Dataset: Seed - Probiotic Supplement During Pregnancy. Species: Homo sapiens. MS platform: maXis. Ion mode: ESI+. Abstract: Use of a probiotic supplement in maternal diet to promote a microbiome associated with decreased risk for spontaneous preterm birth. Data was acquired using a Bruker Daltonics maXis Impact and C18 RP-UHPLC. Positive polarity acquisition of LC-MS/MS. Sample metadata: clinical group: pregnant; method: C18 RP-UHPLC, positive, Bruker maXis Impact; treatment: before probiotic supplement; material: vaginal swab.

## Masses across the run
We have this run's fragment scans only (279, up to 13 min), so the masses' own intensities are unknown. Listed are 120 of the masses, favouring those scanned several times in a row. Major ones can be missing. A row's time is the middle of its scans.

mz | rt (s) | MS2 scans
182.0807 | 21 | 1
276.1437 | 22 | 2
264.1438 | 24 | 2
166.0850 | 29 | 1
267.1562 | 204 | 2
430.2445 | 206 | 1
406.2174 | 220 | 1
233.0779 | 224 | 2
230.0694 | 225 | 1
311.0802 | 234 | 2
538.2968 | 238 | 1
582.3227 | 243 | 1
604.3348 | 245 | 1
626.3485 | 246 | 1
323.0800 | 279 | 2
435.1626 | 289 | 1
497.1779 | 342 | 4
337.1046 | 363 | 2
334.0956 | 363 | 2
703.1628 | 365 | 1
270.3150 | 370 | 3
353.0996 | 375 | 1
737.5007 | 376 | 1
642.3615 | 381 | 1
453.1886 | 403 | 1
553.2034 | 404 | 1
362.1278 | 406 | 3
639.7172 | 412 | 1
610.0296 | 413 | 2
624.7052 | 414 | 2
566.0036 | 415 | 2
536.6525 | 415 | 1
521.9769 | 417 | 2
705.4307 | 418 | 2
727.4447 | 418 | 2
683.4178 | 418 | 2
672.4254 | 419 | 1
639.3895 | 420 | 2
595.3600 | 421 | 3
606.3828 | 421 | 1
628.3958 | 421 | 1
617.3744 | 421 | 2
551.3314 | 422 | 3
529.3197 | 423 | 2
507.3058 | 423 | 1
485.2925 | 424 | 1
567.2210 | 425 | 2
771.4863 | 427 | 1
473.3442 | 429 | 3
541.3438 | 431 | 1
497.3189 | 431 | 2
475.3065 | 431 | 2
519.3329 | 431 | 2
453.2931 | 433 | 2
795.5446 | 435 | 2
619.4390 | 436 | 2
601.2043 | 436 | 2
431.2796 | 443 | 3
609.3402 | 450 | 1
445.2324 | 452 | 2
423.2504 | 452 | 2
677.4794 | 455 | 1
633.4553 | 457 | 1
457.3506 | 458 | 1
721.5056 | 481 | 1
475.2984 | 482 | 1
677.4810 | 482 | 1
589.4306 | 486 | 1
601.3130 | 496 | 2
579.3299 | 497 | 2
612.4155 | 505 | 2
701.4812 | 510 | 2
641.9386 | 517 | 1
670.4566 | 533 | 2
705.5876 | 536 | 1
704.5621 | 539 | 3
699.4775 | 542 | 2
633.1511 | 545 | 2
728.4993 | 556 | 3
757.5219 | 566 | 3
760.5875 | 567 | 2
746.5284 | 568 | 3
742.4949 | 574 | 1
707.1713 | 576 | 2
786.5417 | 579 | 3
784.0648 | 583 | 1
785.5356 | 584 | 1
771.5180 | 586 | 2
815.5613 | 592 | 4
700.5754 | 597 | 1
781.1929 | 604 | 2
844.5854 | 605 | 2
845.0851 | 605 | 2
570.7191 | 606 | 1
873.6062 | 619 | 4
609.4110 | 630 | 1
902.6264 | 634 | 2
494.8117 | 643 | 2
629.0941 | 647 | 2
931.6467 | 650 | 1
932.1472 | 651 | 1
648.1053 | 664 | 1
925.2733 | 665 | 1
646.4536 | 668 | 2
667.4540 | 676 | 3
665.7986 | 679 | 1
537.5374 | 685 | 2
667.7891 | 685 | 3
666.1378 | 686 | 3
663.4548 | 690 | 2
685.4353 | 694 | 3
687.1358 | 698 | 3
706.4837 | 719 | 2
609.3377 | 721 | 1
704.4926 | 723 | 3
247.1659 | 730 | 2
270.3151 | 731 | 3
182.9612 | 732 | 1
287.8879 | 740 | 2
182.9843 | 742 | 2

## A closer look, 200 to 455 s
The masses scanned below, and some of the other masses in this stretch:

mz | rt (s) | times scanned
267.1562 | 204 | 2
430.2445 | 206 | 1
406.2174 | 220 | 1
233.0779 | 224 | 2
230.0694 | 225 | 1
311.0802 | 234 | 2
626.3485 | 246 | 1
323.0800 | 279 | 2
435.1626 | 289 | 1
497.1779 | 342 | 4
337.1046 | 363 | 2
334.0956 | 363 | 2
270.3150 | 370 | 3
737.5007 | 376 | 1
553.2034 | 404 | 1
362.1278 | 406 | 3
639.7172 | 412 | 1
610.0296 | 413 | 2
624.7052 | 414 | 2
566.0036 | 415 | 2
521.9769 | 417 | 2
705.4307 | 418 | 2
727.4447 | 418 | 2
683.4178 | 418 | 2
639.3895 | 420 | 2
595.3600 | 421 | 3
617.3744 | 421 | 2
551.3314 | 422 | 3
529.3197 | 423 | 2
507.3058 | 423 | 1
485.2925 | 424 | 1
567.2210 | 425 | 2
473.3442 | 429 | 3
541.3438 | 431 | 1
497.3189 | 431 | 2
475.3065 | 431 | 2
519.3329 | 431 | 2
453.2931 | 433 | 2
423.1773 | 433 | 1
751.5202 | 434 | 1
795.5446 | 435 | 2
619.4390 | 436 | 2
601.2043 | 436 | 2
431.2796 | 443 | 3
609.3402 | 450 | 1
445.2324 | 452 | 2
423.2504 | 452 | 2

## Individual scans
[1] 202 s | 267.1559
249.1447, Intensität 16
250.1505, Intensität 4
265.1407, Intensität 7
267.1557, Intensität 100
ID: Tentatively Brassylic acid, O=C(O)CCCCCCCCCCCC(=O)O or a related isomer (C13H24O4, [M+Na]+). Estimated probability 0.54.
Assigned peaks: 249.1447 C13H22NaO3+ | 267.1557 C13H24NaO4+ (precursor)
Chance of each structure for C13H24O4 [M+Na]+: 0.41 Brassylic acid, O=C(O)CCCCCCCCCCCC(=O)O | 0.03 7-Megastigmene-3,5,6,9-tetraol, CC(O)C=CC1(O)C(C)(C)CC(O)CC1(C)O | 0.56 other

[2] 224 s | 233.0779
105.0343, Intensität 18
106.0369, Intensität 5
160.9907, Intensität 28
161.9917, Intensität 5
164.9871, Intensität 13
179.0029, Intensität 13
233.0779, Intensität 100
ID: Ion formula C11H14NaO4+; adduct and structure open.

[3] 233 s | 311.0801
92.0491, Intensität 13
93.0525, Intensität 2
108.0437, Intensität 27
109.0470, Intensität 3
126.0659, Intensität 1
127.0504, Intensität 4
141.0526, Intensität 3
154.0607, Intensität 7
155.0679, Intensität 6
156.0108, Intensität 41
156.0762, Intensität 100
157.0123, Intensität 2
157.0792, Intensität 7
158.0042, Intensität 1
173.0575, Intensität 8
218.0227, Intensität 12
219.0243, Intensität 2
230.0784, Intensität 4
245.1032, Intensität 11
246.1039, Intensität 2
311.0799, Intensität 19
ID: Likely Sulfadimethoxine, COc1cc(NS(=O)(=O)c2ccc(N)cc2)nc(OC)n1 (C12H14N4O4S, [M+H]+). Estimated probability 0.79. Class: Benzene and substituted derivatives.
Assigned peaks: 92.0491 C6H6N+ (*c1ccc(N)cc1) | 108.0437 C6H6NO+ | 127.0504 C5H7N2O2+ | 154.0607 C6H8N3O2+ (*Nc1cc(OC)nc(OC)n1) | 156.0108 C6H6NO2S+ (*S(=O)(=O)c1ccc(N)cc1) | 156.0762 C6H10N3O2+ (*Nc1cc(OC)nc(OC)n1) | 173.0575 C6H9N2O4+ | 218.0227 C6H8N3O4S+ (*S(=O)(=O)Nc1cc(OC)nc(OC)n1) | 245.1032 C12H13N4O2+ | 311.0799 C12H15N4O4S+ (precursor)
Chance of each structure for C12H14N4O4S [M+H]+: 0.79 Sulfadimethoxine, COc1cc(NS(=O)(=O)c2ccc(N)cc2)nc(OC)n1 | 0.09 sulphamoprine, COc1cc(OC)nc(NS(=O)(=O)c2ccc(N)cc2)n1 | 0.05 Sulfadoxine, COc1ncnc(NS(=O)(=O)c2ccc(N)cc2)c1OC | 0.07 other

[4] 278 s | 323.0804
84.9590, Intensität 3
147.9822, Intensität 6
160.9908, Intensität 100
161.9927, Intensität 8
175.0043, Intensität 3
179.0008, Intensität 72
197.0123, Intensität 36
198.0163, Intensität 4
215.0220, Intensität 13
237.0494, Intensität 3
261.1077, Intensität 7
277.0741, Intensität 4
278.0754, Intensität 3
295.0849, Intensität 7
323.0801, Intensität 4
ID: Reads as metal adduct ion. Estimated probability 0.71.

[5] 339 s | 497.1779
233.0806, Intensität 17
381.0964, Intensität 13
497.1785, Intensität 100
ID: Best ion formula, uncertain: C25H30NaO9+. This scan alone may not settle the call. Estimated probability 0.82.
Assigned peaks: 381.0964 C19H18NaO7+ | 497.1785 C25H30NaO9+ (precursor)

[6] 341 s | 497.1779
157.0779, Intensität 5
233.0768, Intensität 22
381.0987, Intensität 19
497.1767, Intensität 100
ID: Best ion formula, uncertain: C25H30NaO9+. This scan alone may not settle the call. Estimated probability 0.82.
Assigned peaks: 233.0768 C11H14NaO4+ | 381.0987 C19H18NaO7+ | 497.1767 C25H30NaO9+ (precursor)

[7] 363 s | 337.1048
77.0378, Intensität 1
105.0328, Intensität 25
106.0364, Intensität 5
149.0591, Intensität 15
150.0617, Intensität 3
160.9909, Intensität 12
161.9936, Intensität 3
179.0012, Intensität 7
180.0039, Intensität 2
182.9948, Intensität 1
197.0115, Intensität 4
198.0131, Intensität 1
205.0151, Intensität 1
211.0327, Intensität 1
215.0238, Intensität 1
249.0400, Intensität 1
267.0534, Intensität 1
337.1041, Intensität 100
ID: Likely Diethylene glycol dibenzoate, O=C(OCCOCCOC(=O)c1ccccc1)c1ccccc1 (C18H18O5, [M+Na]+). Estimated probability 0.86.
Chance of each structure for C18H18O5 [M+Na]+: 0.86 Diethylene glycol dibenzoate, O=C(OCCOCCOC(=O)c1ccccc1)c1ccccc1 | 0.14 other

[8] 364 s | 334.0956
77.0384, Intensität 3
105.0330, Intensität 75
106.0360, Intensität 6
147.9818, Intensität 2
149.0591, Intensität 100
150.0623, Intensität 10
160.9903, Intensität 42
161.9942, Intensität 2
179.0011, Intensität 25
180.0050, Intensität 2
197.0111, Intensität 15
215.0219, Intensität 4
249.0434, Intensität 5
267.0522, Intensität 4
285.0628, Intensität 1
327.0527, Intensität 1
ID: Tentative formulas, best first: C15H17N3O4P+, score 0.13.

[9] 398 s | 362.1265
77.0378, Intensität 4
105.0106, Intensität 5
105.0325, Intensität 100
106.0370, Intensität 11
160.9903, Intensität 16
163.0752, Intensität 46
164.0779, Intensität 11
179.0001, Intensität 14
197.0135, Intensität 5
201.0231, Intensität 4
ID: Tentative formulas, best first: C17H21N3O4P+, score 0.09.

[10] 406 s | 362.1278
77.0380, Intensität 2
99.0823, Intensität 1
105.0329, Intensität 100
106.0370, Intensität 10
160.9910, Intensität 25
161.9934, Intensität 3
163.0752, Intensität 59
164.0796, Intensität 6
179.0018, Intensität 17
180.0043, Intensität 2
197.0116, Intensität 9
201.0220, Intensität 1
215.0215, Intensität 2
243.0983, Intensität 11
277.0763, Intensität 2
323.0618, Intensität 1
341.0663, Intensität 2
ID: Tentative formulas, best first: C17H21N3O4P+, score 0.08.

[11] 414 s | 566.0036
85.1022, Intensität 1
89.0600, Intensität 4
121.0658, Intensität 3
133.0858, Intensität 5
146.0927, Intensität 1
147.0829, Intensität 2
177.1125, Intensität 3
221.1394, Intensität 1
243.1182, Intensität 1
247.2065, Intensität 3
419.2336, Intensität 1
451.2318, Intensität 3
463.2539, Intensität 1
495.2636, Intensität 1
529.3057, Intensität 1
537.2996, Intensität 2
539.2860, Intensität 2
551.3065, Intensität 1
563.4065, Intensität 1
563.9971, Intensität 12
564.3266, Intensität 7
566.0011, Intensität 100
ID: By mass alone: 89.0600 C4H9O2+, 85.1022 C6H13+.

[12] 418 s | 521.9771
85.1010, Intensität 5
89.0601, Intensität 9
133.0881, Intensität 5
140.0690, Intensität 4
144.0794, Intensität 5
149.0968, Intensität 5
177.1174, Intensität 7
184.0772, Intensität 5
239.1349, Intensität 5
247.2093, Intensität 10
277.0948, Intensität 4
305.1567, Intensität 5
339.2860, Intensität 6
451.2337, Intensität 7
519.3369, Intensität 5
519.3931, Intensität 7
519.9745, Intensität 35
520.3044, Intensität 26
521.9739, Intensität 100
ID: By mass alone: 89.0601 C4H9O2+, 85.1010 C6H13+.

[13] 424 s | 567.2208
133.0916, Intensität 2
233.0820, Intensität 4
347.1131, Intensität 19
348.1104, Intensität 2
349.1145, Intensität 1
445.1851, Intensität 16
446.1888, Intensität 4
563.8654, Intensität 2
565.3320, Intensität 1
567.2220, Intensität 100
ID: Likely formula C29H36O10 ([M+Na]+, ion C29H36NaO10+). Estimated probability 0.82.
Assigned peaks: 233.0820 C13H13O4+ | 567.2220 C29H36NaO10+ (precursor)

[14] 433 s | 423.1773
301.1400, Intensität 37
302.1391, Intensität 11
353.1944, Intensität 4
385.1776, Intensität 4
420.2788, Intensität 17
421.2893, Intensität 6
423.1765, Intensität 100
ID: Best ion formula, uncertain: C23H28NaO6+. This scan alone may not settle the call.

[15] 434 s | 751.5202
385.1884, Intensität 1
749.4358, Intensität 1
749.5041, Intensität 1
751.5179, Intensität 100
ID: Best ion formula, uncertain: C37H76NaO13+. Another ion of the same compound would help confirm this.

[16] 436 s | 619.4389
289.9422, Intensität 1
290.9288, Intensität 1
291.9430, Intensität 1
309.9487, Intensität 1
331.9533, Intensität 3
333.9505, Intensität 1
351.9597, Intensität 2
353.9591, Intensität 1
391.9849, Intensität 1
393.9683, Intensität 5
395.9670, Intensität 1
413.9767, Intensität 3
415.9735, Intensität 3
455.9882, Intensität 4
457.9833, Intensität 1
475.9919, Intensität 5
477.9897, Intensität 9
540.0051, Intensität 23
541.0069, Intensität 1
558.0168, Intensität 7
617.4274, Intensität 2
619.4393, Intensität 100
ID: Best ion formula, uncertain: C31H64NaO10+. Another ion of the same compound would help confirm this.

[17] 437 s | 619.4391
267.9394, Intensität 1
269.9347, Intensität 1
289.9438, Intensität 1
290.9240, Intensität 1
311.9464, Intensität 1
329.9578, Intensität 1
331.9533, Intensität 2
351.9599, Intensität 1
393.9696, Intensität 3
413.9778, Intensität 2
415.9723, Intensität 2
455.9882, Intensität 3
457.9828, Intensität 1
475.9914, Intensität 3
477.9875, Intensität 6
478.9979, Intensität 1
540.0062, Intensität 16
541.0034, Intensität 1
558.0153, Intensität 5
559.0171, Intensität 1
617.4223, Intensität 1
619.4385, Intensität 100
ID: Ion formula C31H64NaO10+; adduct and structure open. Another ion of the same compound would help confirm this.

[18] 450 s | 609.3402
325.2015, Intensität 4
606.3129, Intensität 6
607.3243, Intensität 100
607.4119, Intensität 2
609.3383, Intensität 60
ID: Best ion formula, uncertain: C34H50NaO8+. Another ion of the same compound would help confirm this.

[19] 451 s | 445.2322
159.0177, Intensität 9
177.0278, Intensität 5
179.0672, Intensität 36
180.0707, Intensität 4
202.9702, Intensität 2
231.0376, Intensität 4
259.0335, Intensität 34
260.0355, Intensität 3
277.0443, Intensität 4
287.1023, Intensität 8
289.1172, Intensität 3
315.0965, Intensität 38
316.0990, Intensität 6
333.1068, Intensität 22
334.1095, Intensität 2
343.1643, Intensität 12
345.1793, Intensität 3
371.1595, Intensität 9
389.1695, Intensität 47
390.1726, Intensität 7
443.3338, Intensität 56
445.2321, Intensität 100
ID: Best ion formula, uncertain: C20H39NaO7P+. Estimated probability 0.90.
Assigned peaks: 159.0177 C4H9NaO3P+ | 177.0278 C4H11NaO4P+ | 179.0672 C8H12NaO3+ | 202.9702 C4H5NaO6P+ | 259.0335 C8H13NaO6P+ | 277.0443 C8H15NaO7P+ | 287.1023 C11H21NaO5P+ | 315.0965 C12H21NaO6P+ | 333.1068 C12H23NaO7P+ | 371.1595 C16H29NaO6P+ | 389.1695 C16H31NaO7P+ | 445.2321 C20H39NaO7P+ (precursor)

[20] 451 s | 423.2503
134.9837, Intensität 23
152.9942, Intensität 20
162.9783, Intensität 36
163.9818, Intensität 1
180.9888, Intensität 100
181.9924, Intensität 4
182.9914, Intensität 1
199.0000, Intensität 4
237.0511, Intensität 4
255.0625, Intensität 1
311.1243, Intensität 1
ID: Tentatively dibutyl 2-dibutoxyphosphorylbutanedioate, CCCCOC(=O)CC(C(=O)OCCCC)P(=O)(OCCCC)OCCCC (C20H39O7P, [M+H]+). Estimated probability 0.64. Class: Organic phosphonic acids and derivatives.
Assigned peaks: 134.9837 C3H4O4P+ | 152.9942 C3H6O5P+ | 162.9783 C4H4O5P+ | 180.9888 C4H6O6P+ | 237.0511 C8H14O6P+
Chance of each structure for C20H39O7P [M+H]+: 0.64 dibutyl 2-dibutoxyphosphorylbutanedioate, CCCCOC(=O)CC(C(=O)OCCCC)P(=O)(OCCCC)OCCCC | 0.36 other

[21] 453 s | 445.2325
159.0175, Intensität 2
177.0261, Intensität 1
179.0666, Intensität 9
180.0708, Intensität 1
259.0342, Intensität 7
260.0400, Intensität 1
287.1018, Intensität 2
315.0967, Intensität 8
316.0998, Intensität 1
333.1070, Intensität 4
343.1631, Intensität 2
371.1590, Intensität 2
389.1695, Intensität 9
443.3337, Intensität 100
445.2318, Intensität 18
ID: Appears at about the same time as scan 20, and together they fit one molecule, C20H39O7P, as [M+H]+ there and [M+Na]+ here. The ion is then C20H39NaO7P+.

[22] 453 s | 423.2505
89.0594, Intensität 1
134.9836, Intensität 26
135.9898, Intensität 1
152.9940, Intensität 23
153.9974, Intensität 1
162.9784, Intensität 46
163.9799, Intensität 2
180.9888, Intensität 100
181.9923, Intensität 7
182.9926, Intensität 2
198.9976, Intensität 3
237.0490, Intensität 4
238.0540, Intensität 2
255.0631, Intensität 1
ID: Tentatively dibutyl 2-dibutoxyphosphorylbutanedioate, CCCCOC(=O)CC(C(=O)OCCCC)P(=O)(OCCCC)OCCCC (C20H39O7P, [M+H]+). Estimated probability 0.64. Class: Organic phosphonic acids and derivatives.
Assigned peaks: 134.9836 C3H4O4P+ | 152.9940 C3H6O5P+ | 162.9784 C4H4O5P+ | 180.9888 C4H6O6P+
Chance of each structure for C20H39O7P [M+H]+: 0.64 dibutyl 2-dibutoxyphosphorylbutanedioate, CCCCOC(=O)CC(C(=O)OCCCC)P(=O)(OCCCC)OCCCC | 0.36 other

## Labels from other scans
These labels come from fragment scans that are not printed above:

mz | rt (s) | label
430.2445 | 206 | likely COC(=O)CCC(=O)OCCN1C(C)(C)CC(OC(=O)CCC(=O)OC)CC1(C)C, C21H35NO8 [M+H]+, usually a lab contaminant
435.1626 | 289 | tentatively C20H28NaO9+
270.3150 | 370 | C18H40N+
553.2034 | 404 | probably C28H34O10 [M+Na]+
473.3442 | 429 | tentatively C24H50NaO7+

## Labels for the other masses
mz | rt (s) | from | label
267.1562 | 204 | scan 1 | tentatively Brassylic acid or an isomer, C13H24O4 [M+Na]+, usually a lab contaminant
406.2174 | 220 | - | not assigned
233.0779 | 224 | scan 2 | probably C11H14NaO4+
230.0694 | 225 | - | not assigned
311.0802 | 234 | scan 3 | likely Sulfadimethoxine, C12H14N4O4S [M+H]+, often an added standard
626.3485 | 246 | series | probably an ethoxylated polymer, in a series with steps of C2H4O
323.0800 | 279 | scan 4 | probably a metal adduct ion
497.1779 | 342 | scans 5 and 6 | tentatively C25H30NaO9+
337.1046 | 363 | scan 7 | likely Diethylene glycol dibenzoate, C18H18O5 [M+Na]+, usually a lab contaminant
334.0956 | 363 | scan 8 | not assigned
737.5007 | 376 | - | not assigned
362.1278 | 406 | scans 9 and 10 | not assigned
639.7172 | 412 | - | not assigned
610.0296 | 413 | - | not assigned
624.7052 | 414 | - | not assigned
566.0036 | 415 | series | probably an ethoxylated polymer, in a series with steps of C2H4O
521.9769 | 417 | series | probably an ethoxylated polymer, in a series with steps of C2H4O
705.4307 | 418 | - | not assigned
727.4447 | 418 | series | probably an ethoxylated polymer, in a series with steps of C2H4O
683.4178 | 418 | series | probably an ethoxylated polymer, in a series with steps of C2H4O
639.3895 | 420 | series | probably an ethoxylated polymer, in a series with steps of C2H4O
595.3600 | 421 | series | probably an ethoxylated polymer, in a series with steps of C2H4O
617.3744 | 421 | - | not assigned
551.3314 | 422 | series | probably an ethoxylated polymer, in a series with steps of C2H4O
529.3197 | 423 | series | probably an ethoxylated polymer, in a series with steps of C2H4O
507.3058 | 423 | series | probably an ethoxylated polymer, in a series with steps of C2H4O
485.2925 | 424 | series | probably an ethoxylated polymer, in a series with steps of C2H4O
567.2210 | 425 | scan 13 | probably C29H36O10 [M+Na]+
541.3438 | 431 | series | probably an ethoxylated polymer, in a series with steps of C2H4O
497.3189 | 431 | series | probably an ethoxylated polymer, in a series with steps of C2H4O
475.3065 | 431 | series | probably an ethoxylated polymer, in a series with steps of C2H4O
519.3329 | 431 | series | probably an ethoxylated polymer, in a series with steps of C2H4O
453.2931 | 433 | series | probably an ethoxylated polymer, in a series with steps of C2H4O
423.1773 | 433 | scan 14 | tentatively C23H28NaO6+
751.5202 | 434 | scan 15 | tentatively C37H76NaO13+
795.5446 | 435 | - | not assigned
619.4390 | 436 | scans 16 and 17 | tentatively C31H64NaO10+
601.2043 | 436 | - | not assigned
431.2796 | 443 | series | probably an ethoxylated polymer, in a series with steps of C2H4O
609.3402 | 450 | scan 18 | tentatively C34H50NaO8+
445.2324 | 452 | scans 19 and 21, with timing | probably [M+Na]+ of the molecule that gives 423.2504 (tentatively dibutyl 2-dibutoxyphosphorylbutanedioate), usually a lab contaminant
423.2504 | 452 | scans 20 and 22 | tentatively dibutyl 2-dibutoxyphosphorylbutanedioate, C20H39O7P [M+H]+, usually a lab contaminant

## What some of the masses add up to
- At 452 s, 2 masses probably come from one molecule, tentatively dibutyl 2-dibutoxyphosphorylbutanedioate (C20H39O7P), usually a lab contaminant: 423.2504 [M+H]+ and 445.2324 [M+Na]+.